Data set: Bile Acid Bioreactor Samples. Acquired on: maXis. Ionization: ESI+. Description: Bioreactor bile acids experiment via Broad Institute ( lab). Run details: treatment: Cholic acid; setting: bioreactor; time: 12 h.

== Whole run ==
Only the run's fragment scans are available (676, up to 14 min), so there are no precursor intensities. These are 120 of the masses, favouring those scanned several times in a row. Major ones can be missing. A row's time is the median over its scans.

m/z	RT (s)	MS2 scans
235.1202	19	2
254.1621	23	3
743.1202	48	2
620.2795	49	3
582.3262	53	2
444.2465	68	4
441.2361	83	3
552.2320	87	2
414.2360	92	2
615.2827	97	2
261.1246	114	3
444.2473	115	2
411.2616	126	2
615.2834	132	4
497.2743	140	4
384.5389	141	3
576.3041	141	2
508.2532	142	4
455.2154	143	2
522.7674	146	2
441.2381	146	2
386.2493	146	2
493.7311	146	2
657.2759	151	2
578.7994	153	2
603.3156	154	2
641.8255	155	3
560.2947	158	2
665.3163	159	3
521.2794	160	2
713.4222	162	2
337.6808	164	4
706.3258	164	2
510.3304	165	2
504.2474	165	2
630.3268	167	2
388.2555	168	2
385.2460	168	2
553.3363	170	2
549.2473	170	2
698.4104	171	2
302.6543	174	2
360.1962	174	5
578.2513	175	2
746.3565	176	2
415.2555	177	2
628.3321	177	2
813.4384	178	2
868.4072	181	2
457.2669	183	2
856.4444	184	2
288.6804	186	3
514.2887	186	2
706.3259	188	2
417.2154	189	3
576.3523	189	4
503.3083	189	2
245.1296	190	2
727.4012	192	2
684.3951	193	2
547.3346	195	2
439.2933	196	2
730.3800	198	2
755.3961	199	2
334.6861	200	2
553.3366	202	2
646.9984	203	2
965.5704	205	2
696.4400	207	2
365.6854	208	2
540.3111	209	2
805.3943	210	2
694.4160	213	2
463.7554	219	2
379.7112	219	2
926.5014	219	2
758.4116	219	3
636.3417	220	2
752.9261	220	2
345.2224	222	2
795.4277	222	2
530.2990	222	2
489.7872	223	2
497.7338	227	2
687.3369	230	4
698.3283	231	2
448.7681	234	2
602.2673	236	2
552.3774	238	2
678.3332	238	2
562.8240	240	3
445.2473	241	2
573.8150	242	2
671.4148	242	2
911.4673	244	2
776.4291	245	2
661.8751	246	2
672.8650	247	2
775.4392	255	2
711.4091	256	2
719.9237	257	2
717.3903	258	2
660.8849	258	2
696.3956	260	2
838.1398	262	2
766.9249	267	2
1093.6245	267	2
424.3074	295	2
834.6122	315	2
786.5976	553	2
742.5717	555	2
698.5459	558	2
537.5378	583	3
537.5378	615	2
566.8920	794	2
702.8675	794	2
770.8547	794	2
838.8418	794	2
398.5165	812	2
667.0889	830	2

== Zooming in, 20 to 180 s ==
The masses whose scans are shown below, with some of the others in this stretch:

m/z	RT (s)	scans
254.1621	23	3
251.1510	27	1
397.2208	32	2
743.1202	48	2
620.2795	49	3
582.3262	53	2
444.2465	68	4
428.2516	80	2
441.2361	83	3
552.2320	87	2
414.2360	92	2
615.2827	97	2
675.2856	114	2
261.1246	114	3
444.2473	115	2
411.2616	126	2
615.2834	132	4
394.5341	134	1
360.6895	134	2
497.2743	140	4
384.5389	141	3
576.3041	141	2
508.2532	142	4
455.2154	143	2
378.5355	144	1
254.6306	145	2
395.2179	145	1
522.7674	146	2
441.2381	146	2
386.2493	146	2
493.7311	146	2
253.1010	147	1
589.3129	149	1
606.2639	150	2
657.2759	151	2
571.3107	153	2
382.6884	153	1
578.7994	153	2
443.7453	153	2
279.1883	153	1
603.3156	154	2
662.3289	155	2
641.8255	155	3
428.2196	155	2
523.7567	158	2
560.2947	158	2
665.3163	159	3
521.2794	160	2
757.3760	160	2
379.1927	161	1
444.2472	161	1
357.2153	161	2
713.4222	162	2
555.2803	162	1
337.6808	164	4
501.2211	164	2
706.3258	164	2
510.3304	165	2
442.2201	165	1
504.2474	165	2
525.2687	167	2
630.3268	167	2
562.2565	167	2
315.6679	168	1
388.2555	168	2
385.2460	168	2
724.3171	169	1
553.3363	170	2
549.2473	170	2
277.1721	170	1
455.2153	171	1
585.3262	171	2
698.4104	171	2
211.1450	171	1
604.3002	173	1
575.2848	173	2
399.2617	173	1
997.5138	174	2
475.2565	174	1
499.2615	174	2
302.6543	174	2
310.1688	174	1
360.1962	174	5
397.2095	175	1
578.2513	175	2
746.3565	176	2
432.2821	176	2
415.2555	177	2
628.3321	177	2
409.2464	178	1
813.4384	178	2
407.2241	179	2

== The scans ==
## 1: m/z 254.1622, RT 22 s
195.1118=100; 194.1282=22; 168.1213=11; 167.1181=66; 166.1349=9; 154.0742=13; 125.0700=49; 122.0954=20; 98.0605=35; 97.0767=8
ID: [M+H]+ of C11H19N5O2; a weak lead is Verpacamide A, NC(N)=NCCCC1NC(=O)C2CCCN2C1=O or something close to it. (p = 0.67). Likely class: Carboxylic acids and derivatives.
Assigned peaks: m/z 97.0767 C5H9N2+ | m/z 98.0605 C5H8NO+ | m/z 122.0954 C8H12N+ | m/z 154.0742 C7H10N2O2+• | m/z 167.1181 C9H15N2O+ loss of C2H5N3O | m/z 194.1282 C10H16N3O+ loss of CH4N2O | m/z 195.1118 C10H15N2O2+ loss of CH5N3

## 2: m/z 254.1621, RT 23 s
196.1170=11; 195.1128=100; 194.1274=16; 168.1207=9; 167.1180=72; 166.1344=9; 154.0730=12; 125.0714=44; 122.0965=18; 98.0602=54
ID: [M+H]+ of C11H19N5O2; a weak lead is Verpacamide A, NC(N)=NCCCC1NC(=O)C2CCCN2C1=O or something close to it. (p = 0.67). Likely class: Carboxylic acids and derivatives.
Assigned peaks: m/z 98.0602 C5H8NO+ | m/z 122.0965 C8H12N+ | m/z 125.0714 C6H9N2O+ | m/z 154.0730 C5H8N5O+ | m/z 166.1344 C9H16N3+ loss of C2H4N2O2 | m/z 167.1180 C9H15N2O+ loss of C2H5N3O | m/z 195.1128 C10H15N2O2+ loss of CH5N3

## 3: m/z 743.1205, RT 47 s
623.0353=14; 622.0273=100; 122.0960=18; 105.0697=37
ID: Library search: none. No confident formula. Small ions: 122.0960 C8H12N+, 105.0697 C8H9+.

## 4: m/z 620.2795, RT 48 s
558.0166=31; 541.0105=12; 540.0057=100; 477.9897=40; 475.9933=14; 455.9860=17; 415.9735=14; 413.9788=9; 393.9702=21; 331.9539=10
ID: Composition C25H42N5O13+; not identified further. A better scan would help confirm this. Much of the strong signal is not assigned to this ion.

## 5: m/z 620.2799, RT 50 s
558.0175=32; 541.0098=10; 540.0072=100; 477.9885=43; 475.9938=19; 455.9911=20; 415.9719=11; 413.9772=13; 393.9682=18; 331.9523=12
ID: Composition C25H42N5O13+; not identified further. A better scan would help confirm this. Much of the strong signal is not assigned to this ion.

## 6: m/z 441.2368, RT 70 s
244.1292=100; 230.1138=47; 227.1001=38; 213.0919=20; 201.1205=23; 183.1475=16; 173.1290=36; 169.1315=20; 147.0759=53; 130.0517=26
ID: Likely formula C20H32N4O7 ([M+H]+, ion C20H33N4O7+). (p = 0.75).
Possible structures for C20H32N4O7 [M+H]+ (probability): 11% CC(C)C(NC(=O)C1CCCN1)C(=O)NC(CCC(=O)O)C(=O)N1CCCC1C(=O)O (in silico) | 89% other
Assigned peaks: m/z 130.0517 C8H6N2+• | m/z 147.0759 C5H11N2O3+ | m/z 173.1290 C8H17N2O2+ | m/z 213.0919 C14H13O2+ | m/z 230.1138 C9H16N3O4+ | m/z 244.1292 C10H18N3O4+

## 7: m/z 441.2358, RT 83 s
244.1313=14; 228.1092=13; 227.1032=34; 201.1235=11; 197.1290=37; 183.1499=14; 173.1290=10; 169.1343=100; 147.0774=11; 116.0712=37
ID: Best ion formula, uncertain: C20H33N4O7+. A better scan would help confirm this. (p = 0.80).
Assigned peaks: m/z 116.0712 C5H10NO2+ | m/z 169.1343 C9H17N2O+ | m/z 173.1290 C8H17N2O2+ | m/z 183.1499 C10H19N2O+ | m/z 197.1290 C10H17N2O2+ | m/z 201.1235 C9H17N2O3+ | m/z 227.1032 C10H15N2O4+

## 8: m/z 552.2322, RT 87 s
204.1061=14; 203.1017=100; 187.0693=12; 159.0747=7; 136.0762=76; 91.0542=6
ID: [M+H]+ of C24H33N5O10; a weak lead is CC(NC(=O)C(N)CC(=O)O)C(=O)NC(Cc1ccc(O)cc1)C(=O)N1CCCC1C(=O)NC(CO)C(=O)O or something close to it. (p = 0.51). Likely class: Polypeptides.
Possible structures for C24H33N5O10 [M+H]+ (probability): 24% CC(NC(=O)C(N)CC(=O)O)C(=O)NC(Cc1ccc(O)cc1)C(=O)N1CCCC1C(=O)NC(CO)C(=O)O | 3% NCC(=O)NC(CCC(=O)O)C(=O)NC(Cc1ccc(O)cc1)C(=O)N1CCCC1C(=O)NC(CO)C(=O)O (in silico) | 73% other
Assigned peaks: m/z 91.0542 C7H7+ | m/z 136.0762 C8H10NO+ | m/z 187.0693 C5H9N5O3+• | m/z 203.1017 C8H15N2O4+

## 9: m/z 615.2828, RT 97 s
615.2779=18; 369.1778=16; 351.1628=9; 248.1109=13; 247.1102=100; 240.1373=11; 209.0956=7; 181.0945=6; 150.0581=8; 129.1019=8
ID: Likely formula C26H42N6O9S ([M+H]+, ion C26H43N6O9S+). (p = 0.89). Likely class: Polypeptides.
Possible structures for C26H42N6O9S [M+H]+ (probability): 23% CSCCC(NC(=O)C1CCCN1C(=O)C(CCC(=O)O)NC(=O)C(CCCCN)NC(=O)C1CCC(=O)N1)C(=O)O (in silico) | 77% other
Assigned peaks: m/z 129.1019 C6H13N2O+ | m/z 150.0581 C5H12NO2S+ | m/z 615.2779 precursor

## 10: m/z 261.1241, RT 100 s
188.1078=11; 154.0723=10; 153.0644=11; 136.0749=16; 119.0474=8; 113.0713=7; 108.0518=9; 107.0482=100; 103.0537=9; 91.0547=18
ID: [M+H]+ of C14H16N2O3; probably cyclo(tyrosyl-prolyl), O=C1NC(Cc2ccc(O)cc2)C(=O)N2CCCC12 or a near isomer. (p = 0.73). Likely class: Carboxylic acids and derivatives. A better scan would help confirm this.
Assigned peaks: m/z 91.0547 C7H7+ | m/z 103.0537 C8H7+ | m/z 107.0482 C7H7O+ | m/z 113.0713 C5H9N2O+ | m/z 136.0749 C8H10NO+ | m/z 188.1078 C12H14NO+ loss of C2H3NO2

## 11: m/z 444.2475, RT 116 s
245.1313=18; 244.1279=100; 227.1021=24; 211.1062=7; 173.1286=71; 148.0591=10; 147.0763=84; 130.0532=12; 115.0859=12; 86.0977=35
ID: Likely formula C19H33N5O7 ([M+H]+, ion C19H34N5O7+). (p = 0.95).
Possible structures for C19H33N5O7 [M+H]+ (probability): 13% CCC(C)C(NC(=O)C(N)CO)C(=O)N1CCCC1C(=O)NC(CCC(N)=O)C(=O)O (in silico) | 6% CC(C)CC(NC(=O)C(N)CO)C(=O)N1CCCC1C(=O)NC(CCC(N)=O)C(=O)O (in silico) | 81% other
Assigned peaks: m/z 115.0859 C5H11N2O+ | m/z 130.0532 C8H6N2+• | m/z 147.0763 C5H11N2O3+ | m/z 173.1286 C8H17N2O2+ | m/z 227.1021 C10H15N2O4+

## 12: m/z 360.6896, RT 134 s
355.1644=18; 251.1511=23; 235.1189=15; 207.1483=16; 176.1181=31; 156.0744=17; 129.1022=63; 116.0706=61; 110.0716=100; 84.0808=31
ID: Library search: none. No confident formula. Small ions: 129.1022 C6H13N2O+, 116.0706 C5H10NO2+, 110.0716 C5H8N3+, 84.0808 C5H10N+.

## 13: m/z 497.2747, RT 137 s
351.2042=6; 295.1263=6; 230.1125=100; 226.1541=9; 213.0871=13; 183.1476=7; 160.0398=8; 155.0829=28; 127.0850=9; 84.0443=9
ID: Best ion formula, uncertain: C22H37N6O7+. (p = 0.58).
Possible structures for C22H36N6O7 [M+H]+ (probability): 21% CCC(C)C(NC(=O)C1CCCN1C(=O)CN)C(=O)N1CCCC1C(=O)NC(CC(N)=O)C(=O)O | 5% CCC(C)C(NC(=O)CNC(=O)C1CCCN1)C(=O)N1CCCC1C(=O)NC(CC(N)=O)C(=O)O (in silico) | 3% CC(NC(=O)C1CCCN1C(=O)C(N)C(C)C)C(=O)N1CCCC1C(=O)NC(CC(N)=O)C(=O)O (in silico) | 71% other
Assigned peaks: m/z 84.0443 C4H6NO+ | m/z 160.0398 C9H6NO2+ | m/z 213.0871 C9H13N2O4+ | m/z 226.1541 C11H20N3O2+

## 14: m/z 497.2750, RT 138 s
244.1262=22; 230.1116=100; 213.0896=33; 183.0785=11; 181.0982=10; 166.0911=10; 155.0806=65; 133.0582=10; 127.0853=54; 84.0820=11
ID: [M+H]+ of C22H36N6O7; a weak lead is CCC(C)C(NC(=O)C1CCCN1C(=O)CN)C(=O)N1CCCC1C(=O)NC(CC(N)=O)C(=O)O or something close to it. (p = 0.51). Likely class: Polypeptides. A better scan would help confirm this.
Possible structures for C22H36N6O7 [M+H]+ (probability): 27% CCC(C)C(NC(=O)C1CCCN1C(=O)CN)C(=O)N1CCCC1C(=O)NC(CC(N)=O)C(=O)O | 8% CC(C)CC(NC(=O)C1CCCN1C(=O)CN)C(=O)N1CCCC1C(=O)NC(CC(N)=O)C(=O)O (in silico) | 65% other
Assigned peaks: m/z 155.0806 C7H11N2O2+ | m/z 183.0785 C11H9N3+• | m/z 213.0896 C12H11N3O+• | m/z 230.1116 C7H14N6O3+•

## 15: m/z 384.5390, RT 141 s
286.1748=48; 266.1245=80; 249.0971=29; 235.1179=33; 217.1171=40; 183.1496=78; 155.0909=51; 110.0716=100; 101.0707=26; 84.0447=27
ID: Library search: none. No confident formula. Small ions: 110.0716 C5H8N3+, 101.0707 C4H9N2O+, 84.0447 C4H6NO+.

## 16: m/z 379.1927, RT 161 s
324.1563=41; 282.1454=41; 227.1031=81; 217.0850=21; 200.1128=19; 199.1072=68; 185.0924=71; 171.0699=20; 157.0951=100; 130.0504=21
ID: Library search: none. No confident formula. Small ions: 130.0504 C5H8NO3+.

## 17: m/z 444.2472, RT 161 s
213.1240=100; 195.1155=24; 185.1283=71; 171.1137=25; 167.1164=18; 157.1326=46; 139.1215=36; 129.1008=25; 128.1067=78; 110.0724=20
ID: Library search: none. No confident formula. Small ions: 128.1067 C7H14NO+.

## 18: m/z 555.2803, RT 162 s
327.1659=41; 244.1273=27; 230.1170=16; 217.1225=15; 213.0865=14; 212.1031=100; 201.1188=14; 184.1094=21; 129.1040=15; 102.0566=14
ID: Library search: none. No confident formula.

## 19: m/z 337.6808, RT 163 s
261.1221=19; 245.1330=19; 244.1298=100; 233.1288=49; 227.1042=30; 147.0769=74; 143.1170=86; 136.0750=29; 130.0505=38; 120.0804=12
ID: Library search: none. No confident formula. Small ions: 120.0804 C8H10N+.

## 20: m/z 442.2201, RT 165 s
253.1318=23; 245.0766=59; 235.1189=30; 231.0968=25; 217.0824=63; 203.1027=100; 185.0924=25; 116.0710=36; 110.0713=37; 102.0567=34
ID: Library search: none. No confident formula. Small ions: 116.0710 C5H10NO2+, 110.0713 C5H8N3+.

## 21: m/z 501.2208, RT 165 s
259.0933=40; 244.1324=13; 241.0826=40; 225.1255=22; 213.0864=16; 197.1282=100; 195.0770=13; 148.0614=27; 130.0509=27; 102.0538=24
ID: Likely formula C21H32N4O10 ([M+H]+, ion C21H33N4O10+). (p = 0.86). Likely class: Polypeptides.
Possible structures for C21H32N4O10 [M+H]+ (probability): 8% CC(C)CC(NC(=O)C1CCC(=O)N1)C(=O)NC(CCC(=O)O)C(=O)NC(CCC(=O)O)C(=O)O (in silico) | 7% CCC(C)C(NC(=O)C1CCC(=O)N1)C(=O)NC(CCC(=O)O)C(=O)NC(CCC(=O)O)C(=O)O (in silico) | 85% other
Assigned peaks: m/z 195.0770 C9H11N2O3+ | m/z 197.1282 C10H17N2O2+ | m/z 213.0864 C9H13N2O4+ | m/z 225.1255 C14H15N3+• | m/z 241.0826 C10H13N2O5+ | m/z 244.1324 C15H18NO2+ | m/z 259.0933 C10H15N2O6+

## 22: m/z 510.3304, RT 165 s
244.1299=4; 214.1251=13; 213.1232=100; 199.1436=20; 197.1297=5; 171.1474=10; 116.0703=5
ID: [M+H]+ of C25H43N5O6; probably CC(C)C(N)C(=O)NC(C(=O)NC(C(=O)N1CCCC1C(=O)N1CCCC1C(=O)O)C(C)C)C(C)C or a near isomer. (p = 0.75). Likely class: Polypeptides.
Assigned peaks: m/z 116.0703 C5H10NO2+ | m/z 199.1436 C10H19N2O2+ | m/z 213.1232 C10H17N2O3+ | m/z 244.1299 C10H18N3O4+

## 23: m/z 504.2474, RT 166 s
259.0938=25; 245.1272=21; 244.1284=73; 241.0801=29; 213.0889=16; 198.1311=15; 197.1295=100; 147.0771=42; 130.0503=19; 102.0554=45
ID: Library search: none. No confident formula. Small ions: 130.0503 C5H8NO3+, 102.0554 C4H8NO2+.

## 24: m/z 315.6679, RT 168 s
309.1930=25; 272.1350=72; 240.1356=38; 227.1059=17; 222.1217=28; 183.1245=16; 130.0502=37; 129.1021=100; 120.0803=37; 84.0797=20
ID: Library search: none. No confident formula.

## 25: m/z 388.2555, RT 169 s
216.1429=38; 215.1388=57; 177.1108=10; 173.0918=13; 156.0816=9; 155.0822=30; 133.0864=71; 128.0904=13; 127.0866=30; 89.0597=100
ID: Composition C16H38NO9+; not identified further. A better scan would help confirm this.

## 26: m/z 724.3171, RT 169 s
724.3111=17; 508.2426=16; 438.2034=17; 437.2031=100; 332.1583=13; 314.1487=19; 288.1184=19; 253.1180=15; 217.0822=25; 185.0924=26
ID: Likely formula C31H45N7O13 ([M+H]+, ion C31H46N7O13+). (p = 0.90). Likely class: Polypeptides.
Possible structures for C31H45N7O13 [M+H]+ (probability): 16% CC(NC(=O)C(CCC(=O)O)NC(=O)C(N)CO)C(=O)N1CCCC1C(=O)NC(CO)C(=O)NC(Cc1ccccc1)C(=O)NC(CO)C(=O)O (in silico) | 4% CC(NC(=O)C(CO)NC(=O)C(N)CCC(=O)O)C(=O)N1CCCC1C(=O)NC(CO)C(=O)NC(Cc1ccccc1)C(=O)NC(CO)C(=O)O (in silico) | 80% other
Assigned peaks: m/z 185.0924 C8H13N2O3+ | m/z 253.1180 C12H17N2O4+ | m/z 288.1184 C11H18N3O6+ | m/z 724.3111 precursor

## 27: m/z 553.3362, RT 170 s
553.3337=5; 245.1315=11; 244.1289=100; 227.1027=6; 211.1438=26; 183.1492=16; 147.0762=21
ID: [M+H]+ of C26H44N6O7; a weak lead is CC(C)CC(N)C(=O)N1CCCC1C(=O)NC(C(=O)N1CCCC1C(=O)NC(CCC(N)=O)C(=O)O)C(C)C or something close to it. (p = 0.54).
Assigned peaks: m/z 147.0762 C5H11N2O3+ | m/z 183.1492 C10H19N2O+ | m/z 211.1438 C11H19N2O2+ | m/z 227.1027 C10H15N2O4+ | m/z 244.1289 C10H18N3O4+ | m/z 553.3337 precursor

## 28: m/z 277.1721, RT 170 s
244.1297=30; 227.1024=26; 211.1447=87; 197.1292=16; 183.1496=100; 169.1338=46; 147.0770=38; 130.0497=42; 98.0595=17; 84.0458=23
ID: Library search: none. No confident formula.

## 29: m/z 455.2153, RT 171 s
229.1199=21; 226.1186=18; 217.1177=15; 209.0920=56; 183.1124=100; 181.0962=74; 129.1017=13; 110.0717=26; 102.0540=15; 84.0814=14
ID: Likely formula C20H32N4O9 ([M+H-H2O]+, ion C20H31N4O8+). A better scan would help confirm this. (p = 0.78).
Possible structures for C20H32N4O9 [M+H-H2O]+ (probability): 13% CC(C)C(NC(=O)C(CCC(=O)O)NC(=O)C1CCCN1C(=O)C(N)CCC(=O)O)C(=O)O (in silico) | 87% other
Assigned peaks: m/z 84.0814 C5H10N+ | m/z 102.0540 C4H8NO2+ | m/z 110.0717 C5H8N3+ | m/z 129.1017 C6H13N2O+ | m/z 181.0962 C9H13N2O2+ | m/z 183.1124 C9H15N2O2+ | m/z 209.0920 C10H13N2O3+ | m/z 217.1177 C9H17N2O4+ | m/z 226.1186 C10H16N3O3+ | m/z 229.1199 C13H15N3O+•

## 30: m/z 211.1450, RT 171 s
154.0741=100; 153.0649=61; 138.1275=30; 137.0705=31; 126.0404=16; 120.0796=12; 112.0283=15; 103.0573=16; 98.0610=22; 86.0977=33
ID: [M+H]+ of C11H18N2O2; a weak lead is Cyclo(proline-leucine), CC(C)CC1NC(=O)C2CCCN2C1=O or something close to it. (p = 0.67). Likely class: Carboxylic acids and derivatives.
Assigned peaks: m/z 98.0610 C5H8NO+ | m/z 137.0705 C7H9N2O+ loss of C4H10O | m/z 138.1275 C9H16N+ loss of C2H3NO2 | m/z 153.0649 C7H9N2O2+ loss of C4H10 | m/z 154.0741 C7H10N2O2+•

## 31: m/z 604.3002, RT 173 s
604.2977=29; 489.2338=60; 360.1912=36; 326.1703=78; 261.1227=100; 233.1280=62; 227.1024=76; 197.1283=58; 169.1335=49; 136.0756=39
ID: [M+H]+ of C29H41N5O9; probably beta-casochemotide-1, CC(C)C(NC(=O)C1CCCN1C(=O)C(N)Cc1ccc(O)cc1)C(=O)NC(CCC(=O)O)C(=O)N1CCCC1C(=O)O or a near isomer. (p = 0.74). Likely class: Polypeptides.
Assigned peaks: m/z 136.0756 C8H10NO+ | m/z 169.1335 C9H17N2O+ | m/z 197.1283 C10H17N2O2+ | m/z 227.1024 C10H15N2O4+ | m/z 233.1280 C13H17N2O2+ | m/z 261.1227 C14H17N2O3+ | m/z 326.1703 C15H24N3O5+ | m/z 360.1912 C19H26N3O4+ | m/z 489.2338 C24H33N4O7+ | m/z 604.2977 precursor

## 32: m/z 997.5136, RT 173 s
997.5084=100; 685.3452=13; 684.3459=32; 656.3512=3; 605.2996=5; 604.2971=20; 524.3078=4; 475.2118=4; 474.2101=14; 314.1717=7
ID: Best ion formula, uncertain: C46H69N12O13+. (p = 0.58).
Assigned peaks: m/z 474.2101 C21H28N7O6+ | m/z 997.5084 precursor

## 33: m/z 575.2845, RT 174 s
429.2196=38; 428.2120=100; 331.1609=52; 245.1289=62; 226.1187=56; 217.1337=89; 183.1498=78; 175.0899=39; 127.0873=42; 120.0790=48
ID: Likely formula C27H38N6O8 ([M+H]+, ion C27H39N6O8+). (p = 0.89). Likely class: Polypeptides.
Possible structures for C27H38N6O8 [M+H]+ (probability): 48% NC(=O)CCC(NC(=O)C1CCCN1C(=O)C1CCCN1C(=O)C(N)Cc1ccccc1)C(=O)NC(CO)C(=O)O | 5% CC(NC(=O)CNC(=O)C1CCCN1C(=O)C1CCCN1C(=O)C(N)Cc1ccccc1)C(=O)NC(CO)C(=O)O (in silico) | 47% other
Assigned peaks: m/z 127.0873 C6H11N2O+ | m/z 183.1498 C10H19N2O+ | m/z 217.1337 C13H17N2O+ | m/z 226.1187 C10H16N3O3+ | m/z 245.1289 C14H17N2O2+ | m/z 331.1609 C13H23N4O6+

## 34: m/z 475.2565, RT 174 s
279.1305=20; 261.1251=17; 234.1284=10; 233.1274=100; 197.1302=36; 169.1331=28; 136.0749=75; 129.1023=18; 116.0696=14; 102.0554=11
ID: Likely formula C24H34N4O6 ([M+H]+, ion C24H35N4O6+). (p = 0.94). Likely class: Polypeptides.
Possible structures for C24H34N4O6 [M+H]+ (probability): 19% CC(C)C(N)C(=O)N1CCCC1C(=O)NC(Cc1ccc(O)cc1)C(=O)N1CCCC1C(=O)O (in silico) | 81% other
Assigned peaks: m/z 102.0554 C4H8NO2+ | m/z 129.1023 C6H13N2O+ | m/z 136.0749 C8H10NO+ | m/z 169.1331 C9H17N2O+ | m/z 261.1251 C17H15N3+• | m/z 279.1305 C9H19N4O6+

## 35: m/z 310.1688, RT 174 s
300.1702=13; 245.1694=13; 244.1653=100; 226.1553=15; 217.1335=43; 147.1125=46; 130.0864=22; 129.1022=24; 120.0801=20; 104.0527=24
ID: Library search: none. No confident formula. Small ions: 130.0864 C6H12NO2+, 129.1022 C6H13N2O+.

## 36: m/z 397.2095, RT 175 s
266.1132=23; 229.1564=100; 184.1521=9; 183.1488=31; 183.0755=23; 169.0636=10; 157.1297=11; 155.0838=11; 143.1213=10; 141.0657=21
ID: Likely formula C18H28N4O6 ([M+H]+, ion C18H29N4O6+). (p = 0.82).
Assigned peaks: m/z 141.0657 C6H9N2O2+ | m/z 169.0636 C10H7N3+• | m/z 183.0755 C8H11N2O3+ | m/z 183.1488 C10H19N2O+ | m/z 229.1564 C14H19N3+• | m/z 266.1132 C12H16N3O4+

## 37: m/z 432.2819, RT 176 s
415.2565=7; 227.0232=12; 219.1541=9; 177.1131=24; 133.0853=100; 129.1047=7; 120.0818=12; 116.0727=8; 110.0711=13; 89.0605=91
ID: Best ion formula, uncertain: C18H42NO10+. (p = 0.82).
Assigned peaks: m/z 89.0605 C4H9O2+ | m/z 133.0853 C6H13O3+ | m/z 177.1131 C8H17O4+

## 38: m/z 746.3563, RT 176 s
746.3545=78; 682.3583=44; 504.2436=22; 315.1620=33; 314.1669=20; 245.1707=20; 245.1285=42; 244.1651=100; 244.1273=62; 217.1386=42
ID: Likely formula C35H51N7O9S ([M+H]+, ion C35H52N7O9S+). A better scan would help confirm this. (p = 0.80).
Possible structures for C35H51N7O9S [M+H]+ (probability): 13% CS(=O)CCC(NC(=O)C1CCC(=O)N1)C(=O)N1CCCC1C(=O)NC(Cc1ccccc1)C(=O)N1CCCC1C(=O)NC(CCCCN)C(=O)O (in silico) | 87% other
Assigned peaks: m/z 244.1651 C11H22N3O3+ | m/z 245.1285 C14H17N2O2+ | m/z 314.1669 C9H24N5O7+ | m/z 746.3545 precursor

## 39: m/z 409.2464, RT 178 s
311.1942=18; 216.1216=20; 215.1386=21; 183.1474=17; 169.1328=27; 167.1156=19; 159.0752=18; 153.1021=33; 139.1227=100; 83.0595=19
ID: Best ion formula, uncertain: C20H33N4O5+. Another ion of the same compound would help confirm this. (p = 0.60).
Assigned peaks: m/z 83.0595 C4H7N2+ | m/z 139.1227 C8H15N2+ | m/z 153.1021 C8H13N2O+ | m/z 169.1328 C9H17N2O+ | m/z 215.1386 C10H19N2O3+

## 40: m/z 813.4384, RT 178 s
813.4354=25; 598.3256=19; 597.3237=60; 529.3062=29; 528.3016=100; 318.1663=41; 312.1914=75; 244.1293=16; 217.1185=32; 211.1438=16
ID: Likely formula C36H60N8O13 ([M+H]+, ion C36H61N8O13+). (p = 0.81).
Assigned peaks: m/z 211.1438 C11H19N2O2+ | m/z 217.1185 C9H17N2O4+ | m/z 244.1293 C10H18N3O4+ | m/z 312.1914 C15H26N3O4+ | m/z 813.4354 precursor

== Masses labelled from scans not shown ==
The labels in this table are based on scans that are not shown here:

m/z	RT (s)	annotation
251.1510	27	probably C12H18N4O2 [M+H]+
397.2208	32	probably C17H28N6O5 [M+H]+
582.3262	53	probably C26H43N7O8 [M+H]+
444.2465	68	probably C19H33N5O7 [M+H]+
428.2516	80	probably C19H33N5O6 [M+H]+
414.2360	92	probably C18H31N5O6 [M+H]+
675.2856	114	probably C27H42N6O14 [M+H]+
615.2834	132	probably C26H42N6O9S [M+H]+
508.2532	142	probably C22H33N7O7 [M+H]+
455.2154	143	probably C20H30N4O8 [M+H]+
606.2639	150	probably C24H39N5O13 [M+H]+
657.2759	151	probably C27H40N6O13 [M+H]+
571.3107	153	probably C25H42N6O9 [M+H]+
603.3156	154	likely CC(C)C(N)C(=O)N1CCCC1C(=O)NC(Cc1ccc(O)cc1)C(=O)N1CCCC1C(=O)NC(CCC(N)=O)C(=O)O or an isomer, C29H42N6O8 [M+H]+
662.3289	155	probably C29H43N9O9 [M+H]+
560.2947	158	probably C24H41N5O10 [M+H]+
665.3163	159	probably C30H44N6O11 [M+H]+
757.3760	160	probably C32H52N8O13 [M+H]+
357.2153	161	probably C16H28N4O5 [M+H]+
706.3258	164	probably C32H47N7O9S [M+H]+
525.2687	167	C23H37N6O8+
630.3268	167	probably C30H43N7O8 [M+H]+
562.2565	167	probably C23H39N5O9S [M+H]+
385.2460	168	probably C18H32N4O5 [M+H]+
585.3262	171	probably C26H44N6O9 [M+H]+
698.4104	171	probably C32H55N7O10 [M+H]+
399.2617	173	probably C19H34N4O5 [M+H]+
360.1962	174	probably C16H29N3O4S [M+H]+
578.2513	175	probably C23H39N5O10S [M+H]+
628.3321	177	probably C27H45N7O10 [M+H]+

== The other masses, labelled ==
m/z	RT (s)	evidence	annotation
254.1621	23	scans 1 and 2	tentatively Verpacamide A or an isomer, C11H19N5O2 [M+H]+
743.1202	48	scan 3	unknown
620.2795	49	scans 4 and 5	probably C25H42N5O13+ (the spectrum may be mixed)
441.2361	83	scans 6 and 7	probably C20H32N4O7 [M+H]+
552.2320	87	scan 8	tentatively CC(NC(=O)C(N)CC(=O)O)C(=O)NC(Cc1ccc(O)cc1)C(=O)N1CCCC1C(=O)NC(CO)C(=O)O or an isomer, C24H33N5O10 [M+H]+
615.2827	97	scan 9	probably C26H42N6O9S [M+H]+
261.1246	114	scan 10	likely cyclo(tyrosyl-prolyl) or an isomer, C14H16N2O3 [M+H]+
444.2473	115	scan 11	probably C19H33N5O7 [M+H]+
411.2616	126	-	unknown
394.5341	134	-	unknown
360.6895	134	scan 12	unknown
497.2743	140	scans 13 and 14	tentatively CCC(C)C(NC(=O)C1CCCN1C(=O)CN)C(=O)N1CCCC1C(=O)NC(CC(N)=O)C(=O)O or an isomer, C22H36N6O7 [M+H]+
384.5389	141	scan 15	unknown
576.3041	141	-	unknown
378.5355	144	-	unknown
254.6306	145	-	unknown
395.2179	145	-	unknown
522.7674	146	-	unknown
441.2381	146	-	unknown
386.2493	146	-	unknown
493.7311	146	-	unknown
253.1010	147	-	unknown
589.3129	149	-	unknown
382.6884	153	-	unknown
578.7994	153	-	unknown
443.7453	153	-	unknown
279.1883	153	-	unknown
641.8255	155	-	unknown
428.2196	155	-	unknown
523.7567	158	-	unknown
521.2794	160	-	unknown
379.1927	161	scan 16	unknown
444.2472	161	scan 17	unknown
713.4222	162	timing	probably [2M+H]+ of the molecule that gives 357.2153 (C16H28N4O5)
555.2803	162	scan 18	unknown
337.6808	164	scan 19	unknown
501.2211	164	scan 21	probably C21H32N4O10 [M+H]+
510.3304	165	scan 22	likely CC(C)C(N)C(=O)NC(C(=O)NC(C(=O)N1CCCC1C(=O)N1CCCC1C(=O)O)C(C)C)C(C)C or an isomer, C25H43N5O6 [M+H]+
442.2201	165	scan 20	unknown
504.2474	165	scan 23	unknown
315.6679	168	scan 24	unknown
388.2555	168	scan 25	probably C16H38NO9+
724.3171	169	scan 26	probably C31H45N7O13 [M+H]+
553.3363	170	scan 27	tentatively CC(C)CC(N)C(=O)N1CCCC1C(=O)NC(C(=O)N1CCCC1C(=O)NC(CCC(N)=O)C(=O)O)C(C)C or an isomer, C26H44N6O7 [M+H]+
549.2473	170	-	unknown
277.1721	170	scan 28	unknown
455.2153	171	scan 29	probably C20H32N4O9 [M+H-H2O]+
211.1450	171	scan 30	tentatively Cyclo(proline-leucine) or an isomer, C11H18N2O2 [M+H]+
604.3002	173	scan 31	likely beta-casochemotide-1 or an isomer, C29H41N5O9 [M+H]+
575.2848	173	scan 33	probably C27H38N6O8 [M+H]+
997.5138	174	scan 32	tentatively C46H69N12O13+
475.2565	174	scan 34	probably C24H34N4O6 [M+H]+
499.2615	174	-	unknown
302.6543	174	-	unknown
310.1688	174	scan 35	unknown
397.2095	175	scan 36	probably C18H28N4O6 [M+H]+
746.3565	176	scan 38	probably C35H51N7O9S [M+H]+
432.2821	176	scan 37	tentatively C18H42NO10+
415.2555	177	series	likely an ethoxylated polymer, in a series 44.026 Da apart in neutral mass
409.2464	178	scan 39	tentatively C20H33N4O5+
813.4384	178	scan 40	probably C36H60N8O13 [M+H]+
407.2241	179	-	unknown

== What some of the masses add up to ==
- At 161 s, 2 masses probably come from one molecule, C16H28N4O5: 357.2153 [M+H]+ and 713.4222 [2M+H]+.